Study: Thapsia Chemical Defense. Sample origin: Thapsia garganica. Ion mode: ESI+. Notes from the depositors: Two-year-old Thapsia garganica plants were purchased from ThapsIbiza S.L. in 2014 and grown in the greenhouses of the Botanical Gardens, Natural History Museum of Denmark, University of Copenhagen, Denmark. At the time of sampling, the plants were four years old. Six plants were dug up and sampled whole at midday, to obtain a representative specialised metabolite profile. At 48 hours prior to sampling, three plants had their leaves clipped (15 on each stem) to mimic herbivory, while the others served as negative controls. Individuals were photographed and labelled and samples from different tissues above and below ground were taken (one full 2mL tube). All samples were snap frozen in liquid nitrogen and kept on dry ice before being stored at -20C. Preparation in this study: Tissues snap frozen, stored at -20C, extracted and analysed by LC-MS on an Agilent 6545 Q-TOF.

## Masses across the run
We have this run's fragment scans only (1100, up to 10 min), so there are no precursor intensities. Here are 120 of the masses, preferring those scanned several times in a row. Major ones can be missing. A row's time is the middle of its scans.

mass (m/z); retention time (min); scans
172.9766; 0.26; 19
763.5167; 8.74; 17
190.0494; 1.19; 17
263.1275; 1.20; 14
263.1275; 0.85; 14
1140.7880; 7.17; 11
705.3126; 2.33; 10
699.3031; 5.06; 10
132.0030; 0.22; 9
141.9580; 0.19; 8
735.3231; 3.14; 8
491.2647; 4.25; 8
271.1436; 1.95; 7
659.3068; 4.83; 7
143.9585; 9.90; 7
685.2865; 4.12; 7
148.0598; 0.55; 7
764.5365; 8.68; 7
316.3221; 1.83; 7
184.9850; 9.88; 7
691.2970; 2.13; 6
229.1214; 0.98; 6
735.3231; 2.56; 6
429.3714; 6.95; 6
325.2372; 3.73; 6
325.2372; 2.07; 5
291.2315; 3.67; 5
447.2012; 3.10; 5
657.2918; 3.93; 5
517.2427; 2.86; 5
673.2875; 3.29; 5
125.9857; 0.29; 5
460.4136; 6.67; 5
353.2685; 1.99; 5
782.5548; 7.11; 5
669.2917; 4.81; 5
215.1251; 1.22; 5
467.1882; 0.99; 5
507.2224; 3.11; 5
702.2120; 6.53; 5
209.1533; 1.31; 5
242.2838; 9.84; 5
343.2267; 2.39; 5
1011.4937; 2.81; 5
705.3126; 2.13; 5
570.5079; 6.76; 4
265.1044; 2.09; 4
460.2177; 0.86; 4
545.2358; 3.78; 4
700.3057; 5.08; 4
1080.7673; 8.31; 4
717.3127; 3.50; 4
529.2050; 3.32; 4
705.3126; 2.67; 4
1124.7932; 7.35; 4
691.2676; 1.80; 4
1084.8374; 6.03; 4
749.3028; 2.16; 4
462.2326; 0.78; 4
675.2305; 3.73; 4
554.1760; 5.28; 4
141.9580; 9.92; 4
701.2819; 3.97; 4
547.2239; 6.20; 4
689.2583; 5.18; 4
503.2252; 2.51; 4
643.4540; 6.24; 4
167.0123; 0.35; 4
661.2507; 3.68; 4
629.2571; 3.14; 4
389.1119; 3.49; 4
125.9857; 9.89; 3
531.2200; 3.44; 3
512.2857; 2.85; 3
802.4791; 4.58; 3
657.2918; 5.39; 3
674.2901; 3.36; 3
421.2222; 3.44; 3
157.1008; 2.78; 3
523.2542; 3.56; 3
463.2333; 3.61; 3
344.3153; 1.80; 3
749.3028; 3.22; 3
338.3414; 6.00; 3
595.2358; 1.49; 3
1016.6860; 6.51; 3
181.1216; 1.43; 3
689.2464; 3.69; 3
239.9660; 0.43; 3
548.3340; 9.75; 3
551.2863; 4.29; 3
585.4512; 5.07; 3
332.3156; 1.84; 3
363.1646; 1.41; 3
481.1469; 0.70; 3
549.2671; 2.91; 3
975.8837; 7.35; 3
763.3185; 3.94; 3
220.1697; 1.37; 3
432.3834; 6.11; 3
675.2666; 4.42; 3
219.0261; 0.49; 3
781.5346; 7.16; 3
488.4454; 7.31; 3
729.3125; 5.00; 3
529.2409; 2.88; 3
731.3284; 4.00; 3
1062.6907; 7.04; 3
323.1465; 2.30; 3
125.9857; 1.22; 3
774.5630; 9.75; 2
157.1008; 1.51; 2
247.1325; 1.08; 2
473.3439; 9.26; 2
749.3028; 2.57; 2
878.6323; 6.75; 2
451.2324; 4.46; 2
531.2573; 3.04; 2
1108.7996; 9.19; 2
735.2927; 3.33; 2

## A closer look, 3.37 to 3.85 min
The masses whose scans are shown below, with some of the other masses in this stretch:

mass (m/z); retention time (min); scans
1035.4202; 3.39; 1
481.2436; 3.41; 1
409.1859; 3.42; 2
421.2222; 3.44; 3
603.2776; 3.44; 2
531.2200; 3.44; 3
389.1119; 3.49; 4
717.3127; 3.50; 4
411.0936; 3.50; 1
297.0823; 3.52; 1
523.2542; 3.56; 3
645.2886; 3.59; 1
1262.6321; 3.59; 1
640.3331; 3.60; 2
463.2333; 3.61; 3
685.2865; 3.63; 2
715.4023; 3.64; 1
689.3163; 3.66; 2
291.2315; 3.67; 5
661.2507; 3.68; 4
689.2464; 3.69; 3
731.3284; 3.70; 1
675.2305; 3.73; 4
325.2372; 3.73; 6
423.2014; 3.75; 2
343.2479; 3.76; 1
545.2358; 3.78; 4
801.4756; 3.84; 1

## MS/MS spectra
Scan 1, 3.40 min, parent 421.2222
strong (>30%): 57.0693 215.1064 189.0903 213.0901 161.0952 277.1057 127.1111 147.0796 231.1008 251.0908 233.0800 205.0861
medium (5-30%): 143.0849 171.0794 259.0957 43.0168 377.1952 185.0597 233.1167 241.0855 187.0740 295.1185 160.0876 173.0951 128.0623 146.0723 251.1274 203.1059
Best ion formula, uncertain: C23H33O7+.
Annotated peaks:
  43.0168 C2H3O+
  57.0693 C4H9+
  127.1111 C8H15O+
  128.0623 C10H8+•
  143.0849 C11H11+
  146.0723 C10H10O+•
  147.0796 C10H11O+
  160.0876 C11H12O+•
  161.0952 C11H13O+
  171.0794 C12H11O+
  173.0951 C12H13O+
  185.0597 C12H9O2+
  187.0740 C12H11O2+
  189.0903 C12H13O2+
  203.1059 C13H15O2+
  205.0861 C12H13O3+
  213.0901 C14H13O2+
  215.1064 C14H15O2+
  231.1008 C14H15O3+
  233.0800 C13H13O4+
  233.1167 C14H17O3+
  251.0908 C13H15O5+
  251.1274 C14H19O4+
  259.0957 C15H15O4+
  277.1057 C15H17O5+
  295.1185 C15H19O6+
  377.1952 C21H29O6+ (C2H4O lost)

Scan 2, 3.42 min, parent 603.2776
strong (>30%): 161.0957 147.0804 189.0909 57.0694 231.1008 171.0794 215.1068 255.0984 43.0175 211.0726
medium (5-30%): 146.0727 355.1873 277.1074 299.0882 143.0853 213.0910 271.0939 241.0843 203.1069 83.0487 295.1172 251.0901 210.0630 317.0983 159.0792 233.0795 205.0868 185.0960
C30H44NaO11+; most likely C30H44O11 as [M+Na]+. No structure assigned.
Chance of each structure for C30H44O11 [M+Na]+:
  0.43 CC=C(C)C(=O)OC1C(C)=C2C(C1OC(=O)CCCCCCC)C(C)(OC(C)=O)CC(O)C1(O)C2OC(=O)C1(C)O
  0.08 CC=C(C)C(=O)OC1C(C)=C2C(C1OC(=O)CCCCCCC)C(C)(OC(C)=O)CC1OC(=O)C(C)(O)C1(O)C2O
  0.49 something else
Annotated peaks:
  43.0175 C2H3O+
  57.0694 C4H9+
  83.0487 C5H7O+
  143.0853 C11H11+
  146.0727 C10H10O+•
  147.0804 C10H11O+
  159.0792 C11H11O+
  161.0957 C11H13O+
  171.0794 C12H11O+
  185.0960 C13H13O+
  189.0909 C12H13O2+
  203.1069 C13H15O2+
  205.0868 C12H13O3+
  211.0726 C12H12NaO2+
  213.0910 C14H13O2+
  215.1068 C14H15O2+
  231.1008 C14H15O3+
  255.0984 C14H16NaO3+
  277.1074 C15H17O5+
  295.1172 C15H19O6+
  299.0882 C15H16NaO5+
  317.0983 C15H18NaO6+

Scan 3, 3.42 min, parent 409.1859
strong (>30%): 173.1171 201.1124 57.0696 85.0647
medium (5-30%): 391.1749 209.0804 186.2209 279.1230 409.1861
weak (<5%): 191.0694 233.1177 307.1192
Best ion formula, uncertain: C21H29O8+.
Annotated peaks:
  57.0696 C4H9+
  85.0647 C5H9O+
  173.1171 C9H17O3+
  191.0694 C11H11O3+
  201.1124 C10H17O4+
  209.0804 C11H13O4+
  233.1177 C14H17O3+
  279.1230 C15H19O5+
  391.1749 C21H27O7+ (H2O lost)
  409.1861 C21H29O8+ (precursor)

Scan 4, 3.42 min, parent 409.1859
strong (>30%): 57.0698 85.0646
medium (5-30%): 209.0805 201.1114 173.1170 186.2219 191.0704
Best ion formula, uncertain: C21H29O8+.
Annotated peaks:
  57.0698 C4H9+
  85.0646 C5H9O+
  173.1170 C9H17O3+
  191.0704 C11H11O3+
  201.1114 C10H17O4+
  209.0805 C11H13O4+

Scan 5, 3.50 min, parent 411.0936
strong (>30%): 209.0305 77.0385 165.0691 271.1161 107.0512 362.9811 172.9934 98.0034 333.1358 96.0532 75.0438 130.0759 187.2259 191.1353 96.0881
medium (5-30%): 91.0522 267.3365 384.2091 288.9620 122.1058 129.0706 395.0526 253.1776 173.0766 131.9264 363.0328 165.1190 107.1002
Reads as siloxane background ion. This scan alone may not settle the call.

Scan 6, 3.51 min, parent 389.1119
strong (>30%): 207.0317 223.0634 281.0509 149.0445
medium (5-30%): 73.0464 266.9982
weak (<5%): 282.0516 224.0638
Reads as siloxane background ion.

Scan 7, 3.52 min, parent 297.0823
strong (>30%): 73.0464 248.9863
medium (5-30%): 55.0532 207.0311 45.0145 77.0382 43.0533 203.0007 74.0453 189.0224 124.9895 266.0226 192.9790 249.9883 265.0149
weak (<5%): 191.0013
Reads as siloxane background ion.

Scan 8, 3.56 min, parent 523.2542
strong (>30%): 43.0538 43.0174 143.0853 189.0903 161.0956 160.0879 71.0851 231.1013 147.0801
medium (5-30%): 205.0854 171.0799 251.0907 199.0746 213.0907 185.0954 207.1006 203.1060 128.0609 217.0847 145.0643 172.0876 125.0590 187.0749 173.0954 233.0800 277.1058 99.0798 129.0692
Best ion formula, uncertain: C27H39O10+.
Annotated peaks:
  43.0174 C2H3O+
  43.0538 C3H7+
  71.0851 C5H11+
  99.0798 C6H11O+
  125.0590 C7H9O2+
  128.0609 C10H8+•
  129.0692 C10H9+
  143.0853 C11H11+
  145.0643 C10H9O+
  147.0801 C10H11O+
  160.0879 C11H12O+•
  161.0956 C11H13O+
  171.0799 C12H11O+
  172.0876 C12H12O+•
  173.0954 C12H13O+
  185.0954 C13H13O+
  187.0749 C12H11O2+
  189.0903 C12H13O2+
  199.0746 C13H11O2+
  203.1060 C13H15O2+
  205.0854 C12H13O3+
  207.1006 C12H15O3+
  213.0907 C14H13O2+
  217.0847 C13H13O3+
  231.1013 C14H15O3+
  233.0800 C13H13O4+
  251.0907 C13H15O5+
  277.1058 C15H17O5+

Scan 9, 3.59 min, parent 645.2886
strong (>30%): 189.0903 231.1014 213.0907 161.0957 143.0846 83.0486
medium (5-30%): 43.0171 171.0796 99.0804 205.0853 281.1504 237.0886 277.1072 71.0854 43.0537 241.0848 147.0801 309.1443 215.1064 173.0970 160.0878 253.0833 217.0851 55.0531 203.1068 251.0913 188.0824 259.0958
[M+Na]+ of C32H46O12; a weak lead is thapsigargicin, CC=C(C)C(=O)OC1C(C)=C2C(C1OC(=O)CCCCC)C(C)(OC(C)=O)CC(OC(=O)CCC)C1(O)C2OC(=O)C1(C)O or something close to it. This ion alone may not settle the call.
Annotated peaks:
  43.0171 C2H3O+
  43.0537 C3H7+
  55.0531 C4H7+
  71.0854 C5H11+
  83.0486 C5H7O+
  99.0804 C6H11O+
  143.0846 C11H11+
  147.0801 C10H11O+
  160.0878 C11H12O+•
  161.0957 C11H13O+
  171.0796 C12H11O+
  188.0824 C12H12O2+•
  189.0903 C12H13O2+
  203.1068 C13H15O2+
  205.0853 C12H13O3+
  213.0907 C14H13O2+
  215.1064 C14H15O2+
  217.0851 C13H13O3+
  231.1014 C14H15O3+
  241.0848 C15H13O3+
  251.0913 C13H15O5+
  253.0833 C14H14NaO3+
  259.0958 C15H15O4+
  277.1072 C15H17O5+
  281.1504 C17H22NaO2+
  309.1443 C18H22NaO3+

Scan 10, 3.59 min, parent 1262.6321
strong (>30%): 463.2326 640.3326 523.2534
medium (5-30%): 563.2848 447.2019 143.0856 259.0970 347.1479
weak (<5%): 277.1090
Appears at about the same time as scan 9, and together they fit one molecule, C32H46O12, as [M+Na]+ there and [2M+NH4]+ here. The ion is then C64H96NO24+.

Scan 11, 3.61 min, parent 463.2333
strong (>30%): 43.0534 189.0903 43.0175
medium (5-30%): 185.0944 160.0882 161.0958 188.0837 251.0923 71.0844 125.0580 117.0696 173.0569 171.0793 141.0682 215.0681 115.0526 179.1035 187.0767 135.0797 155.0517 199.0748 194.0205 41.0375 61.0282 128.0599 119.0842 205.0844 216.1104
Best ion formula, uncertain: C25H35O8+. This scan alone may not settle the call.
Annotated peaks:
  41.0375 C3H5+
  43.0175 C2H3O+
  43.0534 C3H7+
  61.0282 C2H5O2+
  71.0844 C5H11+
  117.0696 C9H9+
  119.0842 C9H11+
  135.0797 C9H11O+
  160.0882 C11H12O+•
  161.0958 C11H13O+
  171.0793 C12H11O+
  185.0944 C13H13O+
  188.0837 C12H12O2+•
  189.0903 C12H13O2+
  194.0205 C9H6O5+•
  199.0748 C13H11O2+
  205.0844 C12H13O3+
  251.0923 C13H15O5+

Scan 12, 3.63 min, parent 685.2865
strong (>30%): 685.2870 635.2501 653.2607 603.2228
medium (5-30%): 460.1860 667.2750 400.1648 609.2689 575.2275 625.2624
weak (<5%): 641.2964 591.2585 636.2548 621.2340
Losses from the precursor: CH4O to 653.2607. Ranked ion formulas (unconfirmed): C36H45O13+, score 0.63. Top candidate: [M+H]+ of C36H44O13. Assuming C36H45O13+: fragments: 667.2750 C36H43O12+, 653.2607 C35H41O12+, 641.2964 C35H45O11+, 635.2501 C35H39O11+, 625.2624 C34H41O11+, 621.2340 C34H37O11+, 609.2689 C34H41O10+, 603.2228 C34H35O10+, 591.2585 C34H39O9+, 575.2275 C33H35O9+.

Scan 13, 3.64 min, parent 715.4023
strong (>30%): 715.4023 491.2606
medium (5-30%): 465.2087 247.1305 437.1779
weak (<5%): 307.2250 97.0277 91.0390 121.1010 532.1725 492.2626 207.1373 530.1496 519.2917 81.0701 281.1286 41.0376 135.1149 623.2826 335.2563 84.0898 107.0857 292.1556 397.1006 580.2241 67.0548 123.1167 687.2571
C38H60NaO11+; most likely C38H60O11 as [M+Na]+. No structure assigned.
Annotated peaks:
  41.0376 C3H5+
  67.0548 C5H7+
  81.0701 C6H9+
  91.0390 C3H7O3+
  97.0277 C5H5O2+
  107.0857 C8H11+
  121.1010 C9H13+
  123.1167 C9H15+
  207.1373 C13H19O2+
  715.4023 C38H60NaO11+ (precursor)

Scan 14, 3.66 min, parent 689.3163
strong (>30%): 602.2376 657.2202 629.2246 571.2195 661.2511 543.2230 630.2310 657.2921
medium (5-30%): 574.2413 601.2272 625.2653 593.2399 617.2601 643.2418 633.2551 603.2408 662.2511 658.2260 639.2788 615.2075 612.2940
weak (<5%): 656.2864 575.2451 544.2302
Losses from the precursor: CH4O to 657.2921, C4H8 to 633.2551.

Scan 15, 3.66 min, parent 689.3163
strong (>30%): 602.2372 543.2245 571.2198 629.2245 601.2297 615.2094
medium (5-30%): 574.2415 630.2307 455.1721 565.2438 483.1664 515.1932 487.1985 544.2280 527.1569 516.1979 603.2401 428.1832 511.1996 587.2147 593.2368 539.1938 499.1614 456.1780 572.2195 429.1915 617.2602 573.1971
Formula C34H38F2N10O4 ([M+H]+), rings plus double bonds: 20. No structure assigned.
Annotated peaks:
  527.1569 C26H20FN8O4+
  571.2198 C29H28FN8O4+
  572.2195 C30H28F2N7O3+
  587.2147 C29H27F2N9O3+•
  593.2368 C32H30FN8O3+
  601.2297 C30H29F2N9O3+•
  602.2372 C34H28F2N8O+•
  615.2094 C30H27F2N9O4+•
  629.2245 C31H29F2N9O4+•

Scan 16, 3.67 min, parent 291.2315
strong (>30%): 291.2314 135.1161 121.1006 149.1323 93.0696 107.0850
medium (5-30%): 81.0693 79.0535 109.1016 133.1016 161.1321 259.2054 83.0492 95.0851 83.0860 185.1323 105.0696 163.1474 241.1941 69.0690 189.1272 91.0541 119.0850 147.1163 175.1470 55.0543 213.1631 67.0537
Composition C19H31O2+; not identified further. Likely class: Fatty Acyls.
Annotated peaks:
  55.0543 C4H7+
  67.0537 C5H7+
  69.0690 C5H9+
  79.0535 C6H7+
  81.0693 C6H9+
  83.0492 C5H7O+
  83.0860 C6H11+
  91.0541 C7H7+
  93.0696 C7H9+
  95.0851 C7H11+
  105.0696 C8H9+
  107.0850 C8H11+
  109.1016 C8H13+
  119.0850 C9H11+
  121.1006 C9H13+
  133.1016 C10H13+
  135.1161 C10H15+
  147.1163 C11H15+
  149.1323 C11H17+
  161.1321 C12H17+
  163.1474 C12H19+
  175.1470 C13H19+
  189.1272 C13H17O+
  213.1631 C16H21+
  241.1941 C18H25+
  259.2054 C18H27O+ (CH4O lost)
  291.2314 C19H31O2+ (precursor)

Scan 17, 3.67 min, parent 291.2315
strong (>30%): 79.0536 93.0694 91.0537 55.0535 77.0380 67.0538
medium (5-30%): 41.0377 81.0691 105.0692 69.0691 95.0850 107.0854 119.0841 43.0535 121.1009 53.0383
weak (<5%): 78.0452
C19H31O2+; most likely C19H30O2 as [M+H]+. No structure assigned.
Annotated peaks:
  41.0377 C3H5+
  43.0535 C3H7+
  53.0383 C4H5+
  55.0535 C4H7+
  67.0538 C5H7+
  69.0691 C5H9+
  77.0380 C6H5+
  79.0536 C6H7+
  81.0691 C6H9+
  91.0537 C7H7+
  93.0694 C7H9+
  95.0850 C7H11+
  105.0692 C8H9+
  107.0854 C8H11+
  119.0841 C9H11+
  121.1009 C9H13+

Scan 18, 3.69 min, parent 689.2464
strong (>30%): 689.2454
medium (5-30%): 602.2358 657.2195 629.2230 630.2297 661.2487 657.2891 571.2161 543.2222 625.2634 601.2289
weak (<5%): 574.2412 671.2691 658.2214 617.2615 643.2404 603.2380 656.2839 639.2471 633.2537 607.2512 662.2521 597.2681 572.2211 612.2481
Losses from the precursor: CO to 661.2487, CH4O to 657.2195, C2H4O2 to 629.2230. Ranked ion formulas (unconfirmed): C34H41O15+, score 0.45.

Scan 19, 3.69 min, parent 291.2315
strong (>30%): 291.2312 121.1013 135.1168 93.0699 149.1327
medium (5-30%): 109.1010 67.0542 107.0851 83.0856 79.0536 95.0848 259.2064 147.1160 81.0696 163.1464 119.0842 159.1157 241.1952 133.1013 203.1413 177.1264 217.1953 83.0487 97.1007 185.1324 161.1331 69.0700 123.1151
Composition C19H31O2+; not identified further.
Annotated peaks:
  67.0542 C5H7+
  69.0700 C5H9+
  79.0536 C6H7+
  81.0696 C6H9+
  83.0487 C5H7O+
  83.0856 C6H11+
  93.0699 C7H9+
  95.0848 C7H11+
  97.1007 C7H13+
  107.0851 C8H11+
  109.1010 C8H13+
  119.0842 C9H11+
  121.1013 C9H13+
  133.1013 C10H13+
  135.1168 C10H15+
  147.1160 C11H15+
  149.1327 C11H17+
  159.1157 C12H15+
  161.1331 C12H17+
  177.1264 C12H17O+
  203.1413 C14H19O+ (C5H12O lost)
  217.1953 C16H25+ (C3H6O2 lost)
  241.1952 C18H25+
  259.2064 C18H27O+ (CH4O lost)
  291.2312 C19H31O2+ (precursor)

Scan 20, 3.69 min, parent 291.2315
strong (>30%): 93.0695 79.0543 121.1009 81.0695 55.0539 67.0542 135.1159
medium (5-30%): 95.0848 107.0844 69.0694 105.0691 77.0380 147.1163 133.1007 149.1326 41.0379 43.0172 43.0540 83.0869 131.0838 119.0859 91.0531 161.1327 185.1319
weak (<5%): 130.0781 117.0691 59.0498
Composition C19H31O2+; not identified further.
Annotated peaks:
  41.0379 C3H5+
  43.0172 C2H3O+
  43.0540 C3H7+
  55.0539 C4H7+
  59.0498 C3H7O+
  67.0542 C5H7+
  69.0694 C5H9+
  77.0380 C6H5+
  79.0543 C6H7+
  81.0695 C6H9+
  91.0531 C7H7+
  93.0695 C7H9+
  95.0848 C7H11+
  105.0691 C8H9+
  107.0844 C8H11+
  117.0691 C9H9+
  119.0859 C9H11+
  121.1009 C9H13+
  133.1007 C10H13+
  135.1159 C10H15+
  147.1163 C11H15+
  149.1326 C11H17+
  161.1327 C12H17+

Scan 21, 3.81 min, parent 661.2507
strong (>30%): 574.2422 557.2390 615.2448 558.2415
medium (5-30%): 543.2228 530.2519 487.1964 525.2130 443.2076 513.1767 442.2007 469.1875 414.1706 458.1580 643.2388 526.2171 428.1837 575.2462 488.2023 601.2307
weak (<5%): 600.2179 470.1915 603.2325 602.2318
Best ion formula, uncertain: C34H37N4O10+. Likely class: Tetrapyrroles and derivatives.
Chance of each structure for C34H36N4O10 [M+H]+:
  0.49 Cc1c2[nH]c(c1CCC(=O)O)C=c1[nH]c(c(C)c1CCC(=O)O)=CC1=C(O)C(C)(CC(=O)O)C(=CC3=NC(=C2)C(C)(CC(=O)O)C3=O)N1
  0.51 something else
Annotated peaks:
  414.1706 C26H24NO4+
  442.2007 C28H28NO4+
  530.2519 C32H36NO6+
  601.2307 C32H33N4O8+ (C2H4O2 lost)
  603.2325 C33H35N2O9+ (CH2N2O lost)
  615.2448 C33H35N4O8+ (CH2O2 lost)
  643.2388 C34H35N4O9+ (H2O lost)

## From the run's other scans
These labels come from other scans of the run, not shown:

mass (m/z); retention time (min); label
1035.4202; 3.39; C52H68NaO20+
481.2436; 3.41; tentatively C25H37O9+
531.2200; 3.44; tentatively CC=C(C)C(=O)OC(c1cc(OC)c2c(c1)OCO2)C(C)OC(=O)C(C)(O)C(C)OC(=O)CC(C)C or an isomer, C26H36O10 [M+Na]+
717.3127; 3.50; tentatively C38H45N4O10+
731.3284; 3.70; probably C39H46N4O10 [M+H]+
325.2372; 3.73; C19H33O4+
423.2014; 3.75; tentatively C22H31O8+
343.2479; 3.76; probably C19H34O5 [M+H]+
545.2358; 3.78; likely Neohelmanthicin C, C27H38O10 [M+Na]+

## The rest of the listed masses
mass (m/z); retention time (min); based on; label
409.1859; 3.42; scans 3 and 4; tentatively C21H29O8+
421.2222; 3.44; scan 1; tentatively C23H33O7+
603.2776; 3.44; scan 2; probably C30H44O11 [M+Na]+
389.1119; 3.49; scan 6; probably a siloxane background ion
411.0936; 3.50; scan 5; probably a siloxane background ion
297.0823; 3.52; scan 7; probably a siloxane background ion
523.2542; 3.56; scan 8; tentatively C27H39O10+
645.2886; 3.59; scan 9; tentatively thapsigargicin or an isomer, C32H46O12 [M+Na]+
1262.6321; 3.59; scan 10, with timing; probably [2M+NH4]+ of the molecule that gives 645.2886 (tentatively thapsigargicin or an isomer)
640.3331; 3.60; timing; probably [M+NH4]+ of the molecule that gives 645.2886 (tentatively thapsigargicin or an isomer)
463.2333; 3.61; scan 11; tentatively C25H35O8+
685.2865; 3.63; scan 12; no label
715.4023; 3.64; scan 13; probably C38H60O11 [M+Na]+
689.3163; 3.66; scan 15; probably C34H38F2N10O4 [M+H]+
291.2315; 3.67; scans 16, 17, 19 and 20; probably C19H30O2 [M+H]+
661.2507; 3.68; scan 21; tentatively C34H37N4O10+
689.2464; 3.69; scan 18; no label
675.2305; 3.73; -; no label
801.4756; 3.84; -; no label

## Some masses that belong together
- At 3.59 min, 3 masses probably come from one molecule, tentatively thapsigargicin or an isomer (C32H46O12): 645.2886 [M+Na]+, 640.3331 [M+NH4]+ and 1262.6321 [2M+NH4]+.